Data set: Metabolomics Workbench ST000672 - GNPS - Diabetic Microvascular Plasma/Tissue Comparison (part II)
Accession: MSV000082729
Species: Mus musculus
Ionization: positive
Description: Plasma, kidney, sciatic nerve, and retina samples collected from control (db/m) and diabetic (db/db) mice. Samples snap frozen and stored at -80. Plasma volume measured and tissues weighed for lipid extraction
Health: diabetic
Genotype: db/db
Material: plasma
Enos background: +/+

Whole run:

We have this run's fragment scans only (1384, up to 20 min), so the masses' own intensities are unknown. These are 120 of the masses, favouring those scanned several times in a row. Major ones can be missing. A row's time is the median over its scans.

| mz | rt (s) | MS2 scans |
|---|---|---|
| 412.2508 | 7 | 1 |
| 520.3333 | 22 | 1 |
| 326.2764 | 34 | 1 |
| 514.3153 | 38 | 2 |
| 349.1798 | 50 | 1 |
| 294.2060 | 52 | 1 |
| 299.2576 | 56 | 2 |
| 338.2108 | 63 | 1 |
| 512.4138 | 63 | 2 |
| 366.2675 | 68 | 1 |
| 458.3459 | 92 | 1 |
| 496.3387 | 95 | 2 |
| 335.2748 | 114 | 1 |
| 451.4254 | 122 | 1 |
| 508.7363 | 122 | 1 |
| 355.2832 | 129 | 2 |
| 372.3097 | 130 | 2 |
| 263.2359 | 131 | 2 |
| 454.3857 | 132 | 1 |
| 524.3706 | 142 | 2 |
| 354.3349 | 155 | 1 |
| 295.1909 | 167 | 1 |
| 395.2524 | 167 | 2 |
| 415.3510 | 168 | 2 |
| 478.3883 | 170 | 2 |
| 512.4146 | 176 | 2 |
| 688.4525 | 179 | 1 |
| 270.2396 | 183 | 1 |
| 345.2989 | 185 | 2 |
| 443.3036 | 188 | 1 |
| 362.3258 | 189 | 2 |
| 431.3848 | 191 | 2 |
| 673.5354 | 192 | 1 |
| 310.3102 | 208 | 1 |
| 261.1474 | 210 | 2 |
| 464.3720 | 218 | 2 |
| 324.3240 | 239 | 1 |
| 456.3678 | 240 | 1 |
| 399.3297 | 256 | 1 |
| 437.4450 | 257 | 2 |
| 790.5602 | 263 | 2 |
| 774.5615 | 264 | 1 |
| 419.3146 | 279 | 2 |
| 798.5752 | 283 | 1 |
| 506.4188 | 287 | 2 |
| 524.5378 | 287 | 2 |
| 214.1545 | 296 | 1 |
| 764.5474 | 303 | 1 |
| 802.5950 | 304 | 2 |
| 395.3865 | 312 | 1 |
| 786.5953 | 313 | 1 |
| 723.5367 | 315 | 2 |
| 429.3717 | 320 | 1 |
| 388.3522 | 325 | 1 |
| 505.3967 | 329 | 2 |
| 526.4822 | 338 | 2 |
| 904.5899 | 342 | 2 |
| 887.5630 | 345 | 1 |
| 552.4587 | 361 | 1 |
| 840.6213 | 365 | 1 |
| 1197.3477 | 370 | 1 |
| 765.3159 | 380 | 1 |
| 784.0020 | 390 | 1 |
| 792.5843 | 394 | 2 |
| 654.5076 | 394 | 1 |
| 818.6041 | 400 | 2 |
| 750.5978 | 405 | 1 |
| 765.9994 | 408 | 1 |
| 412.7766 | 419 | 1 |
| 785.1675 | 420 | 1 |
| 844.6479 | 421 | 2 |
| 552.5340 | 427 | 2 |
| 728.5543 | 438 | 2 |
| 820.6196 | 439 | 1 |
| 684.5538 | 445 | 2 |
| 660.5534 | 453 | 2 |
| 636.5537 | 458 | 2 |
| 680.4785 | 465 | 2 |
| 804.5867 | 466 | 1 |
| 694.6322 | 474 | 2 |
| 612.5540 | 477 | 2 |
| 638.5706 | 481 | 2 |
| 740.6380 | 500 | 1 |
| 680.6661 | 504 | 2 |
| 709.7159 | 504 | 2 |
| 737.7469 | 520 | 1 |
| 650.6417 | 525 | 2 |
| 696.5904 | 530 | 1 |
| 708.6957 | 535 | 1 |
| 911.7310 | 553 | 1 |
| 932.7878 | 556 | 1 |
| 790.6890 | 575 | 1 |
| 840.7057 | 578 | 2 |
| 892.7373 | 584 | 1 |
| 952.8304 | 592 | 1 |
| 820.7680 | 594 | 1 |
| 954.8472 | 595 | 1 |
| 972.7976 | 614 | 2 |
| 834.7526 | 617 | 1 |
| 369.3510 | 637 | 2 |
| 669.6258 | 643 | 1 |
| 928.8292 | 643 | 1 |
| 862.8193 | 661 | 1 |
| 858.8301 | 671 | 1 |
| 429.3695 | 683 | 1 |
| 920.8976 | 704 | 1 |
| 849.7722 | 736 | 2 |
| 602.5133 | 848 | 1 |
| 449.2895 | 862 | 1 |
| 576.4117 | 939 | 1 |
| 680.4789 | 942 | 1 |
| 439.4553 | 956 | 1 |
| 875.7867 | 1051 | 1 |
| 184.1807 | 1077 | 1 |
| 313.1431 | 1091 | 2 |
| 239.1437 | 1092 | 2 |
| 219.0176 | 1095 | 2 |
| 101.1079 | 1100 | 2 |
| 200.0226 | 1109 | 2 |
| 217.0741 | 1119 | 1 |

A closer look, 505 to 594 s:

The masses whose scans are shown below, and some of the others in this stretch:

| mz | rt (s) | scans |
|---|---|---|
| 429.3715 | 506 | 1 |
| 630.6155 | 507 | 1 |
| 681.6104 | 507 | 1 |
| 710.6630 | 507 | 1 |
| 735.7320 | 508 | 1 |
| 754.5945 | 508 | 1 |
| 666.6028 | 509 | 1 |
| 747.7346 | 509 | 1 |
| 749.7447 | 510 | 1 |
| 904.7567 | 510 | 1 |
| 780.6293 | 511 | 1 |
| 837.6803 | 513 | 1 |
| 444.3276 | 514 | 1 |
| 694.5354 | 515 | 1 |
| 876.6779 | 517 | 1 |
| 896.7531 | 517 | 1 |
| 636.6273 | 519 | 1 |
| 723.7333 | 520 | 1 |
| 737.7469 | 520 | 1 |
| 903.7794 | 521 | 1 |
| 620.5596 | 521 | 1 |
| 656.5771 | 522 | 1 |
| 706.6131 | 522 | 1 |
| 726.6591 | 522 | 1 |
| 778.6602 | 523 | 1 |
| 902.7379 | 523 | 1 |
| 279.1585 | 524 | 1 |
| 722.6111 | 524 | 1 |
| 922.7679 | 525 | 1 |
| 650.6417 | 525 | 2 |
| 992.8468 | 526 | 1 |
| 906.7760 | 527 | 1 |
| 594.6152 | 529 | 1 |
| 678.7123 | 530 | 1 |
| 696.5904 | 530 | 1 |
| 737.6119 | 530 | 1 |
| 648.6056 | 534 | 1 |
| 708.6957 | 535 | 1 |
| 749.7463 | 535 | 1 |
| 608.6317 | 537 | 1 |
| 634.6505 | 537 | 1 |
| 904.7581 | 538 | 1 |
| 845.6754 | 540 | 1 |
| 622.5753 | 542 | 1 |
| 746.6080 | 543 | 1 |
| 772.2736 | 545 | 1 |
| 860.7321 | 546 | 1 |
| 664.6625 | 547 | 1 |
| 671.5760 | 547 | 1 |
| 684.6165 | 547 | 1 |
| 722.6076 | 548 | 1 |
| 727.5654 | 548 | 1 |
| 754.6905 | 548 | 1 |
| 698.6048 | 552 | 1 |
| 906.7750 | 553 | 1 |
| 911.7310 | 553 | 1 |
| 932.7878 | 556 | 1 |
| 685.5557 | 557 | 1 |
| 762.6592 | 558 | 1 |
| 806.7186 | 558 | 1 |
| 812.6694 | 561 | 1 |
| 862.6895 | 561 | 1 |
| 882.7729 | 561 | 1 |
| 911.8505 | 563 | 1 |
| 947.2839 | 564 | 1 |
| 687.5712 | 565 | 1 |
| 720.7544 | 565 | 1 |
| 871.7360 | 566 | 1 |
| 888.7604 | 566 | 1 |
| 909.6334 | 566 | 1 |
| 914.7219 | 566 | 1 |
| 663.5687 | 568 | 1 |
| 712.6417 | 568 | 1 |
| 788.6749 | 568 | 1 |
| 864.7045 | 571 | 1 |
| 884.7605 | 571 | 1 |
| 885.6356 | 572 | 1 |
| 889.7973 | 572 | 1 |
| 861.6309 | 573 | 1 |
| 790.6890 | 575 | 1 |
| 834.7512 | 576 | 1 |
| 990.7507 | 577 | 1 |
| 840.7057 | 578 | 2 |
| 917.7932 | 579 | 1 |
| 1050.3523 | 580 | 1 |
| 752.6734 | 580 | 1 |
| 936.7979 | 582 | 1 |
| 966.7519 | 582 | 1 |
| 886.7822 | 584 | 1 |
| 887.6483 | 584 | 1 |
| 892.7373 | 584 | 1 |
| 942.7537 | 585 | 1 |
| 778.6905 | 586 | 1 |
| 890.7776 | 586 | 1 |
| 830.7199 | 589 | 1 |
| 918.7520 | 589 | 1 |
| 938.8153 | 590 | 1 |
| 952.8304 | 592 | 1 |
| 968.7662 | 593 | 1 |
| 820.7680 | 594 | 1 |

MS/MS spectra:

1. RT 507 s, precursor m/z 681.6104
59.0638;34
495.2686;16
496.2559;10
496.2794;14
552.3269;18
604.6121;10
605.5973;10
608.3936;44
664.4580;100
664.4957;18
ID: Ion formula probably C41H81N2O5+. This ion alone may not settle the call.

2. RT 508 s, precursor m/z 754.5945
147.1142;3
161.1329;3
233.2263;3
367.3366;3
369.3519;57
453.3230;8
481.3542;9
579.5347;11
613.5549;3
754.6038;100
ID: Ion formula probably C47H80NO6+. Confidence 0.51.
Peaks: 754.6038 C47H80NO6+ precursor; 613.5549 C41H73O3+; 579.5347 C37H71O4+; 481.3542 C28H49O6+; 453.3230 C26H45O6+; 369.3519 C27H45+; 367.3366 C27H43+; 233.2263 C17H29+; 161.1329 C12H17+

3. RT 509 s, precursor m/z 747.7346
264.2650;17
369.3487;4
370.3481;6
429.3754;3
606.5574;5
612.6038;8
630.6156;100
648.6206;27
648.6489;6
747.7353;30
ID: A weak lead: Cer 48:3;O2, C48H91NO3, [M+NH4]+. Confidence 0.62.
Peaks: 747.7353 C48H95N2O3+ precursor; 648.6489 C46H82N+; 630.6156 C42H80NO2+; 370.3481 C26H44N+; 369.3487 C22H45N2O2+

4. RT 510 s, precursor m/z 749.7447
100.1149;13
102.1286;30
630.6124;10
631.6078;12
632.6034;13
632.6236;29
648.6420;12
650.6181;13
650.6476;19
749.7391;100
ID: Low-mass fragments fit 102.1286 C6H16N+. No formula scored well. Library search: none.

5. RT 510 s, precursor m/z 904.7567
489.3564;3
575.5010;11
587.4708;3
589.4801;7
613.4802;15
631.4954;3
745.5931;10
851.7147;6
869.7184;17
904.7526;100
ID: Losses from the precursor: H2O + NH3 to 869.7184. No formula scored well. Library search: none.

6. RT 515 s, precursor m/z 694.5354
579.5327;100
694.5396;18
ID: Ion formula probably C39H77KNO6+. This ion alone may not settle the call. Confidence 0.70.
Peaks: 694.5396 C39H77KNO6+ precursor; 579.5327 C37H71O4+

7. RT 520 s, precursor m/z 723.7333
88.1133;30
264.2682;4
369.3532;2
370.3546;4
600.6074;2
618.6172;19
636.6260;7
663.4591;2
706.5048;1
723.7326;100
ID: Low-mass fragments fit 88.1133 C5H14N+. Candidate ion formulas, none certain: C46H95N2O3+, score 0.38. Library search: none.

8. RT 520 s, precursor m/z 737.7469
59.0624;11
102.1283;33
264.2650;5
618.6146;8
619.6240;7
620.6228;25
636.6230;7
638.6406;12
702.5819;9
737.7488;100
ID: Candidate ion formulas, none certain: C47H97N2O3+, score 0.54. The first would be C47H96N2O3 as [M+H]+. Assuming C47H97N2O3+: assigned product ions: 638.6406 C41H84NO3+, 102.1283 C6H16N+. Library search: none.

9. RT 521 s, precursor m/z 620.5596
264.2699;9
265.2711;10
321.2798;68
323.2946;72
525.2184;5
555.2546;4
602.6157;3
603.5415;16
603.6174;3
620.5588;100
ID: A weak lead: Cer 39:3;O3, C39H73NO4, [M+H]+. Confidence 0.50.
Peaks: 620.5588 C39H74NO4+ precursor; 323.2946 C21H39O2+; 321.2798 C21H37O2+; 264.2699 C18H34N+

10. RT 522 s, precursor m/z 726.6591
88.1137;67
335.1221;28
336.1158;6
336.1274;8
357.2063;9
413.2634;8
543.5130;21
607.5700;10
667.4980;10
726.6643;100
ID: Ion formula C44H88NO6+; adduct and structure open. This scan alone may not settle the call.

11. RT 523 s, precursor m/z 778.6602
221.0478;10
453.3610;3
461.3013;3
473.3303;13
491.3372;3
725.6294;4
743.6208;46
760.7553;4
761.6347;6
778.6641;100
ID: Losses from the precursor: NH3 to 761.6347. No formula scored well. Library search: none.

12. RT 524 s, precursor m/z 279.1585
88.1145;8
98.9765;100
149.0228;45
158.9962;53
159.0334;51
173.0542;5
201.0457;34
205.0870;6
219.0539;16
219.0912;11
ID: Likely calcium adduct ion: CaC10H27N2O4+. Confidence 0.73.

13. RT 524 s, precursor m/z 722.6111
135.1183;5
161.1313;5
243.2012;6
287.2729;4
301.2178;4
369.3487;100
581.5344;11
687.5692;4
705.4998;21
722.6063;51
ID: Ion formula probably C47H80NO4+. This scan alone may not settle the call.

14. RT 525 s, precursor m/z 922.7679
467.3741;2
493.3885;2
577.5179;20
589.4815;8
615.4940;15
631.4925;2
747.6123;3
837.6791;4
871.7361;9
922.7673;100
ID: Ion formula probably C55H104NO9+.
Peaks: 922.7673 C55H104NO9+ precursor; 837.6791 C50H93O9+ loss of C5H11N; 747.6123 C46H83O7+; 589.4815 C37H65O5+; 577.5179 C37H69O4+; 493.3885 C30H53O5+; 467.3741 C28H51O5+

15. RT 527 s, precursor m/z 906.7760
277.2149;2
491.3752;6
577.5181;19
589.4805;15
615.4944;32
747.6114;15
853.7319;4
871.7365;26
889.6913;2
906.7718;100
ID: Ion formula C55H104NO8+; adduct and structure open. Confidence 0.99. Likely class: Glycerolipids.
Peaks: 906.7718 C55H104NO8+ precursor; 871.7365 C55H99O7+ loss of H2O + NH3; 853.7319 C55H97O6+ loss of 2 H2O + NH3; 747.6114 C46H83O7+; 589.4805 C37H65O5+; 577.5181 C37H69O4+; 491.3752 C30H51O5+; 277.2149 C18H29O2+

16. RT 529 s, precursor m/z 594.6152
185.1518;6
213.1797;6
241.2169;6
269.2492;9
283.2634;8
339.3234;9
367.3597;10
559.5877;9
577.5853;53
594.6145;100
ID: No formula scored well. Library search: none.

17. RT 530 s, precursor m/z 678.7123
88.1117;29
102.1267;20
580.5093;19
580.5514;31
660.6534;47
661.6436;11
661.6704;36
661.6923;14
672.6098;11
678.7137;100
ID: Low-mass fragments fit 102.1267 C6H16N+, 88.1117 C5H14N+. No formula scored well. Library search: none.

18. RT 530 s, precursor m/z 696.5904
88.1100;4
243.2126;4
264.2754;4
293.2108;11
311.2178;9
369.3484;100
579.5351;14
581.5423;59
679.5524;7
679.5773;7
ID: Ion formula probably C45H78NO4+. This scan alone may not settle the call.

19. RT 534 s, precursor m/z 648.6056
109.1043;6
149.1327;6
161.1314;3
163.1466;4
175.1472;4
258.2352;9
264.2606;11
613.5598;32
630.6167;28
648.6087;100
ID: Low-mass fragments fit 149.1327 C11H17+. No formula scored well. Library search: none.

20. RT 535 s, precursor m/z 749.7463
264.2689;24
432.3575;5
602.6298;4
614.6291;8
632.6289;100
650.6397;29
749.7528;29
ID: Candidate ion formulas, none certain: C53H97O+, score 0.13. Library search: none.

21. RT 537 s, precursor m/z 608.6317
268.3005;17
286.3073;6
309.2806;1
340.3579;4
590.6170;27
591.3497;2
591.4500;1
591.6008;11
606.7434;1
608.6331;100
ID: Ion formula C40H82NO2+; adduct and structure open. This scan alone may not settle the call.

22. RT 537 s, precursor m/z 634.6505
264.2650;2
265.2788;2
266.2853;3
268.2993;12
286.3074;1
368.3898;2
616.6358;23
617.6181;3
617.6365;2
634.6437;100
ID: Candidate ion formulas, none certain: C42H84NO2+, score 0.73. Assuming C42H84NO2+: assigned ions: 616.6358 C42H82NO+, 368.3898 C24H50NO+, 268.2993 C18H38N+, 266.2853 C18H36N+. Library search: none.

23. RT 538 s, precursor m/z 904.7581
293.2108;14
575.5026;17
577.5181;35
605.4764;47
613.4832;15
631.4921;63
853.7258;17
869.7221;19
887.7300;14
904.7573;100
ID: Ion formula probably C55H102NO8+.
Peaks: 904.7573 C55H102NO8+ precursor; 887.7300 C55H99O8+ loss of NH3; 869.7221 C55H97O7+ loss of H2O + NH3; 631.4921 C39H67O6+; 605.4764 C37H65O6+; 577.5181 C37H69O4+; 575.5026 C37H67O4+; 293.2108 C18H29O3+

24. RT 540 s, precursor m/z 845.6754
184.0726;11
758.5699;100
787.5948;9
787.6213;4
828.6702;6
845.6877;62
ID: Ion formula probably C47H94N2O8P+.
Peaks: 787.5948 C43H84N2O8P+ loss of C4H10; 758.5699 C42H81NO8P+ loss of C5H13N; 184.0726 C5H15NO4P+

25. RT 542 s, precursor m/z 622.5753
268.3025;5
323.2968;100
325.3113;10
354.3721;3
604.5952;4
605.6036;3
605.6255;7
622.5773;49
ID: Ion formula probably C39H76NO4+. Confidence 0.58.
Ranked candidates for C39H72O4 [M+NH4]+: 2-[(Z)-octadec-9-enoyl]oxypropyl (Z)-octadec-9-enoate, CCCCCCCCC=CCCCCCCCC(=O)OCC(C)OC(=O)CCCCCCCC=CCCCCCCCC: 17%; 3-[(Z)-octadec-9-enoyl]oxypropyl (Z)-octadec-9-enoate, CCCCCCCCC=CCCCCCCCC(=O)OCCCOC(=O)CCCCCCCC=CCCCCCCCC: 8%; none of these: 75%
Peaks: 622.5773 C39H76NO4+ precursor; 325.3113 C21H41O2+; 323.2968 C21H39O2+

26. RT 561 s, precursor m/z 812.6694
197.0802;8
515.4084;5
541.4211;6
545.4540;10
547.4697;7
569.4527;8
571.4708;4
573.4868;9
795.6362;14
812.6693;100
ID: Precursor ion composition C51H90NO6+; no structure assigned.
Peaks: 812.6693 C51H90NO6+ precursor; 573.4868 C37H65O4+; 571.4708 C37H63O4+; 569.4527 C37H61O4+; 547.4697 C35H63O4+; 545.4540 C35H61O4+; 515.4084 C33H55O4+; 197.0802 C10H13O4+

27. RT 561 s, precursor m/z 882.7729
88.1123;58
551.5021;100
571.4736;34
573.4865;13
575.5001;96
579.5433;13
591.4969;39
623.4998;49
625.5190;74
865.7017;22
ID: Ion formula probably C53H104NO8+. This scan alone may not settle the call.

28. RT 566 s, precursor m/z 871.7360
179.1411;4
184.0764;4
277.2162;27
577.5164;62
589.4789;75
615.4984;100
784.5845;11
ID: Ion formula probably C55H99O7+.
Peaks: 615.4984 C39H67O5+; 589.4789 C37H65O5+; 577.5164 C37H69O4+; 277.2162 C18H29O2+

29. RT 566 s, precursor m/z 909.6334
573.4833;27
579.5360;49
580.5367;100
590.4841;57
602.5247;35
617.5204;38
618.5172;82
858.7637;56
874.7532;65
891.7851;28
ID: Ion formula probably C57H90KO6+.
Peaks: 602.5247 C39H70O4+•; 579.5360 C37H71O4+; 573.4833 C39H66K+

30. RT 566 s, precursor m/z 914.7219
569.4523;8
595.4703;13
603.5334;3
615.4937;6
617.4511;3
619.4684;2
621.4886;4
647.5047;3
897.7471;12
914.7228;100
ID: Level 3: TG 56:11 | C59H92O6 | [M+NH4]+.
Peaks: 914.7228 C59H96NO6+ precursor; 647.5047 C43H67O4+; 621.4886 C41H65O4+; 619.4684 C41H63O4+; 603.5334 C39H71O4+; 595.4703 C39H63O4+

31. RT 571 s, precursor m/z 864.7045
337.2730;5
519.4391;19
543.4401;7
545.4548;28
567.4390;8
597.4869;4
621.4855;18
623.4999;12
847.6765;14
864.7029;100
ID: Lipid: TG 52:8 (C55H90O6, [M+NH4]+).
Peaks: 864.7029 C55H94NO6+ precursor; 847.6765 C55H91O6+ loss of NH3; 623.4999 C41H67O4+; 621.4855 C41H65O4+; 597.4869 C39H65O4+; 567.4390 C37H59O4+; 545.4548 C35H61O4+; 543.4401 C35H59O4+; 519.4391 C33H59O4+; 337.2730 C21H37O3+

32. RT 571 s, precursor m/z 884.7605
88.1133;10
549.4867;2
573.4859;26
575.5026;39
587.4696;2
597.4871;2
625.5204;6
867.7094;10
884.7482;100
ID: Ion formula C56H102NO6+; adduct and structure open. Confidence 0.99. Likely class: Glycerolipids.
Peaks: 625.5204 C41H69O4+; 575.5026 C37H67O4+; 573.4859 C37H65O4+; 549.4867 C35H65O4+

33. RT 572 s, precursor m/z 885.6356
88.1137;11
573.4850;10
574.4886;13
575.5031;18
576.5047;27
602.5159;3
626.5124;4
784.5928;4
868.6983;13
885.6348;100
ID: Elutes with scan 31, and the two masses fit one molecule, C55H90O6, as [M+NH4]+ there and [M+K]+ here. The ion is then C55H90KO6+.
Peaks: 885.6348 C55H90KO6+ precursor; 602.5159 C41H71K+•; 576.5047 C39H69K+•; 575.5031 C37H67O4+; 574.4886 C39H67K+•; 573.4850 C37H65O4+

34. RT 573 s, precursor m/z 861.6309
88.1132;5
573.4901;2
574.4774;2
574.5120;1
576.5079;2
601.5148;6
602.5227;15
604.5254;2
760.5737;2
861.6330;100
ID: Ion formula probably C53H90KO6+.
Peaks: 861.6330 C53H90KO6+ precursor; 760.5737 C48H81KO4+•; 602.5227 C41H71K+•; 601.5148 C41H70K+; 576.5079 C37H68O4+•; 574.4774 C40H62O2+•; 573.4901 C37H65O4+

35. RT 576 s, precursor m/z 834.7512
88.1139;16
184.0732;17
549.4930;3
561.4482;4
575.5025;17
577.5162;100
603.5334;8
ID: Ion formula probably C52H100NO6+.
Peaks: 603.5334 C39H71O4+; 577.5162 C37H69O4+; 575.5025 C37H67O4+

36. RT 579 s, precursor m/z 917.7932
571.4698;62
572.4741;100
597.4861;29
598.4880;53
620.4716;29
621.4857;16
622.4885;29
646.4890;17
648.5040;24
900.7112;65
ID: Ion formula probably C57H106NO7+. The selected precursor is its M+1 isotope peak.

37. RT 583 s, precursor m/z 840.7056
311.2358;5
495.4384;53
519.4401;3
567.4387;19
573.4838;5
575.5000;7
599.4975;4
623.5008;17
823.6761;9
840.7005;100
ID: triacylglycerol; TG 50:6; C53H90O6; [M+NH4]+.
Peaks: 840.7005 C53H94NO6+ precursor; 823.6761 C53H91O6+ loss of NH3; 623.5008 C41H67O4+; 575.5000 C37H67O4+; 567.4387 C37H59O4+; 519.4401 C33H59O4+; 495.4384 C31H59O4+; 311.2358 C22H31O+

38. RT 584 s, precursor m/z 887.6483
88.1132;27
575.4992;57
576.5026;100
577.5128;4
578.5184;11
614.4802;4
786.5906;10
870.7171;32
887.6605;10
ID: Ion formula probably C55H92KO6+.
Peaks: 887.6605 C55H92KO6+ precursor; 578.5184 C39H71K+•; 576.5026 C39H69K+•; 575.4992 C39H68K+

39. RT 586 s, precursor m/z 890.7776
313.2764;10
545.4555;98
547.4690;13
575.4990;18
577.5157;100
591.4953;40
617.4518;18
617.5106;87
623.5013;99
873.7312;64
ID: Ion formula probably C55H104NO7+.
Peaks: 617.5106 C39H69O5+; 591.4953 C37H67O5+; 577.5157 C37H69O4+; 547.4690 C35H63O4+; 545.4555 C35H61O4+

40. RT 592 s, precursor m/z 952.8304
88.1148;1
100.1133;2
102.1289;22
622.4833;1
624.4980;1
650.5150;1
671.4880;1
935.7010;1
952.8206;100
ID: Low-mass fragments fit 102.1289 C6H16N+, 100.1133 C6H14N+. No formula scored well. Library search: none.

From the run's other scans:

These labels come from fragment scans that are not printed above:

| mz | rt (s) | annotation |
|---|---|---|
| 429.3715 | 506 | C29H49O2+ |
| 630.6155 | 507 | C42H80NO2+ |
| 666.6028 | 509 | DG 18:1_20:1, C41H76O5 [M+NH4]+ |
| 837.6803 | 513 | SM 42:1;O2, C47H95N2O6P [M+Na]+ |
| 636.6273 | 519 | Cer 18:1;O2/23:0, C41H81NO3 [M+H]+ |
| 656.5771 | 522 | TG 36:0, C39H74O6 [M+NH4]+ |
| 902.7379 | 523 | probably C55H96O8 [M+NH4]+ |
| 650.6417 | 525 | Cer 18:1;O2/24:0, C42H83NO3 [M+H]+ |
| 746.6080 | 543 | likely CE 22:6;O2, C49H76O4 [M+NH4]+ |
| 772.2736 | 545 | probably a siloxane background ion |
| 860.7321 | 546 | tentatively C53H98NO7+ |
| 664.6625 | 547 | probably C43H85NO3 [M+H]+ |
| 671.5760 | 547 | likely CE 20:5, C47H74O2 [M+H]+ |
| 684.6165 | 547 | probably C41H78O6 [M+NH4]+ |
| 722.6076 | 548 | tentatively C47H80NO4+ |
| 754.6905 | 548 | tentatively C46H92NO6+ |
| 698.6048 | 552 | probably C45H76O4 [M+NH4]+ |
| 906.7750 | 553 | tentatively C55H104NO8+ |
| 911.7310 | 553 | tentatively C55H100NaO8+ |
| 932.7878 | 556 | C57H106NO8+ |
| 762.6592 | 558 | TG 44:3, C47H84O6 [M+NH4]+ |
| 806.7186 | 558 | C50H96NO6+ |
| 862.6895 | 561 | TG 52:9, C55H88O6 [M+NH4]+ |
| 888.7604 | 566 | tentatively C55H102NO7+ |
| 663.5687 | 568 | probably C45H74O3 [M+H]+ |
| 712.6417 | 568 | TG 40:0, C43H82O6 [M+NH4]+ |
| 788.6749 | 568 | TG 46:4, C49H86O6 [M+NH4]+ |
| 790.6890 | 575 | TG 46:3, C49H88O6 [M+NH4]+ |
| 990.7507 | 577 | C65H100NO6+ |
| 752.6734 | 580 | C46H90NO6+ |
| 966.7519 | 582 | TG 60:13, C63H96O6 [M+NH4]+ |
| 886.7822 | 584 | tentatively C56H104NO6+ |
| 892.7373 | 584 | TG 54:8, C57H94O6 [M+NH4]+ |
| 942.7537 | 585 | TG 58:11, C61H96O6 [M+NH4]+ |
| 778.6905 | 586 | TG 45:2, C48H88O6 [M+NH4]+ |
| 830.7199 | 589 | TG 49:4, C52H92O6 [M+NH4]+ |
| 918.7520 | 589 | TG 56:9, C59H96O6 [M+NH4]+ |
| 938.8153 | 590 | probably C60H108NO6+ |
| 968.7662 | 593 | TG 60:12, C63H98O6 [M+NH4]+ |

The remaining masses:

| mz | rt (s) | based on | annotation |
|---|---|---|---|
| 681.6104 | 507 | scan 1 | tentatively C41H81N2O5+ |
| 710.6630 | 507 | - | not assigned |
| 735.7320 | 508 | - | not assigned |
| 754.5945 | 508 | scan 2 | tentatively C47H80NO6+ |
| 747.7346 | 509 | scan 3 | tentatively Cer 48:3;O2, C48H91NO3 [M+NH4]+ |
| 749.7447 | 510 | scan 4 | not assigned |
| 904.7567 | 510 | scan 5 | not assigned |
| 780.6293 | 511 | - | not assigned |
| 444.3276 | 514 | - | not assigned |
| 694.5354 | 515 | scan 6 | tentatively C39H77KNO6+ |
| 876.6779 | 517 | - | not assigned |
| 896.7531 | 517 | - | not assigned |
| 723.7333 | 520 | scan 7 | not assigned |
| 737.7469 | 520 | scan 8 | not assigned |
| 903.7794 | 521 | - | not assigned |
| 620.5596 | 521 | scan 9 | tentatively Cer 39:3;O3, C39H73NO4 [M+H]+ |
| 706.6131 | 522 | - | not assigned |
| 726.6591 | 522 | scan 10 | probably C44H88NO6+ |
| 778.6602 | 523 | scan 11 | not assigned |
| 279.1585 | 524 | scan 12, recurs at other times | probably a calcium adduct ion (perhaps background, or a peak's tail) |
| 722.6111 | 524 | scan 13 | tentatively C47H80NO4+ |
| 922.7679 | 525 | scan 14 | tentatively C55H104NO9+ |
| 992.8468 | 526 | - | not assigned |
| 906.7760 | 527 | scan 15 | C55H104NO8+ |
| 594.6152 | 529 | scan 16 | not assigned |
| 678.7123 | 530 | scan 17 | not assigned |
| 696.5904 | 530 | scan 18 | tentatively C45H78NO4+ |
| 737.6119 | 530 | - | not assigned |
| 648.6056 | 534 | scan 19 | not assigned |
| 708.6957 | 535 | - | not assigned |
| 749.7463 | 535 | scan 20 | not assigned |
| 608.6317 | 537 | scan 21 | probably C40H82NO2+ |
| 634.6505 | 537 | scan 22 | not assigned |
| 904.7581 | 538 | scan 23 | tentatively C55H102NO8+ |
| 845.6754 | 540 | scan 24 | tentatively C47H94N2O8P+ |
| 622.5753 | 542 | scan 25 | tentatively C39H76NO4+ |
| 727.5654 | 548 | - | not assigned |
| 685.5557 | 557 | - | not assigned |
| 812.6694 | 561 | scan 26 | C51H90NO6+ |
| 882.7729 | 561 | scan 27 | tentatively C53H104NO8+ |
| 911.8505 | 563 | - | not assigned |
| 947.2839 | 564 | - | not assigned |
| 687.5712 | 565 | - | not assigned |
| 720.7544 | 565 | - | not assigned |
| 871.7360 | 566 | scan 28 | tentatively C55H99O7+ |
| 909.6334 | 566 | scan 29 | tentatively C57H90KO6+ |
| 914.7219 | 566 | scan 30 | TG 56:11, C59H92O6 [M+NH4]+ |
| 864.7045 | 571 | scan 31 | TG 52:8, C55H90O6 [M+NH4]+ |
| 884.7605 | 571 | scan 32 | C56H102NO6+ |
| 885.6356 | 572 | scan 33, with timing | probably [M+K]+ of the molecule that gives 864.7045 (TG 52:8) |
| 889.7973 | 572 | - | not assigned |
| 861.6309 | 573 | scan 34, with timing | probably [M+K]+ of the molecule that gives 840.7057 (TG 50:6) |
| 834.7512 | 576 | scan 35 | tentatively C52H100NO6+ |
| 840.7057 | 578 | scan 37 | TG 50:6, C53H90O6 [M+NH4]+ |
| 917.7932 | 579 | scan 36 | perhaps an isotope peak of C57H106NO7+ |
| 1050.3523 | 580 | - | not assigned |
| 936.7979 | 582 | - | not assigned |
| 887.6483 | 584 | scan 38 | tentatively C55H92KO6+ |
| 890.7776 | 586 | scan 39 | tentatively C55H104NO7+ |
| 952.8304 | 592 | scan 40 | not assigned |
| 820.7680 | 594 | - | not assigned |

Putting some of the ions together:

- At 571 s, 2 masses probably come from one molecule, TG 52:8 (C55H90O6): 864.7045 [M+NH4]+ and 885.6356 [M+K]+.
- At 578 s, 2 masses probably come from one molecule, TG 50:6 (C53H90O6): 840.7057 [M+NH4]+ and 861.6309 [M+K]+.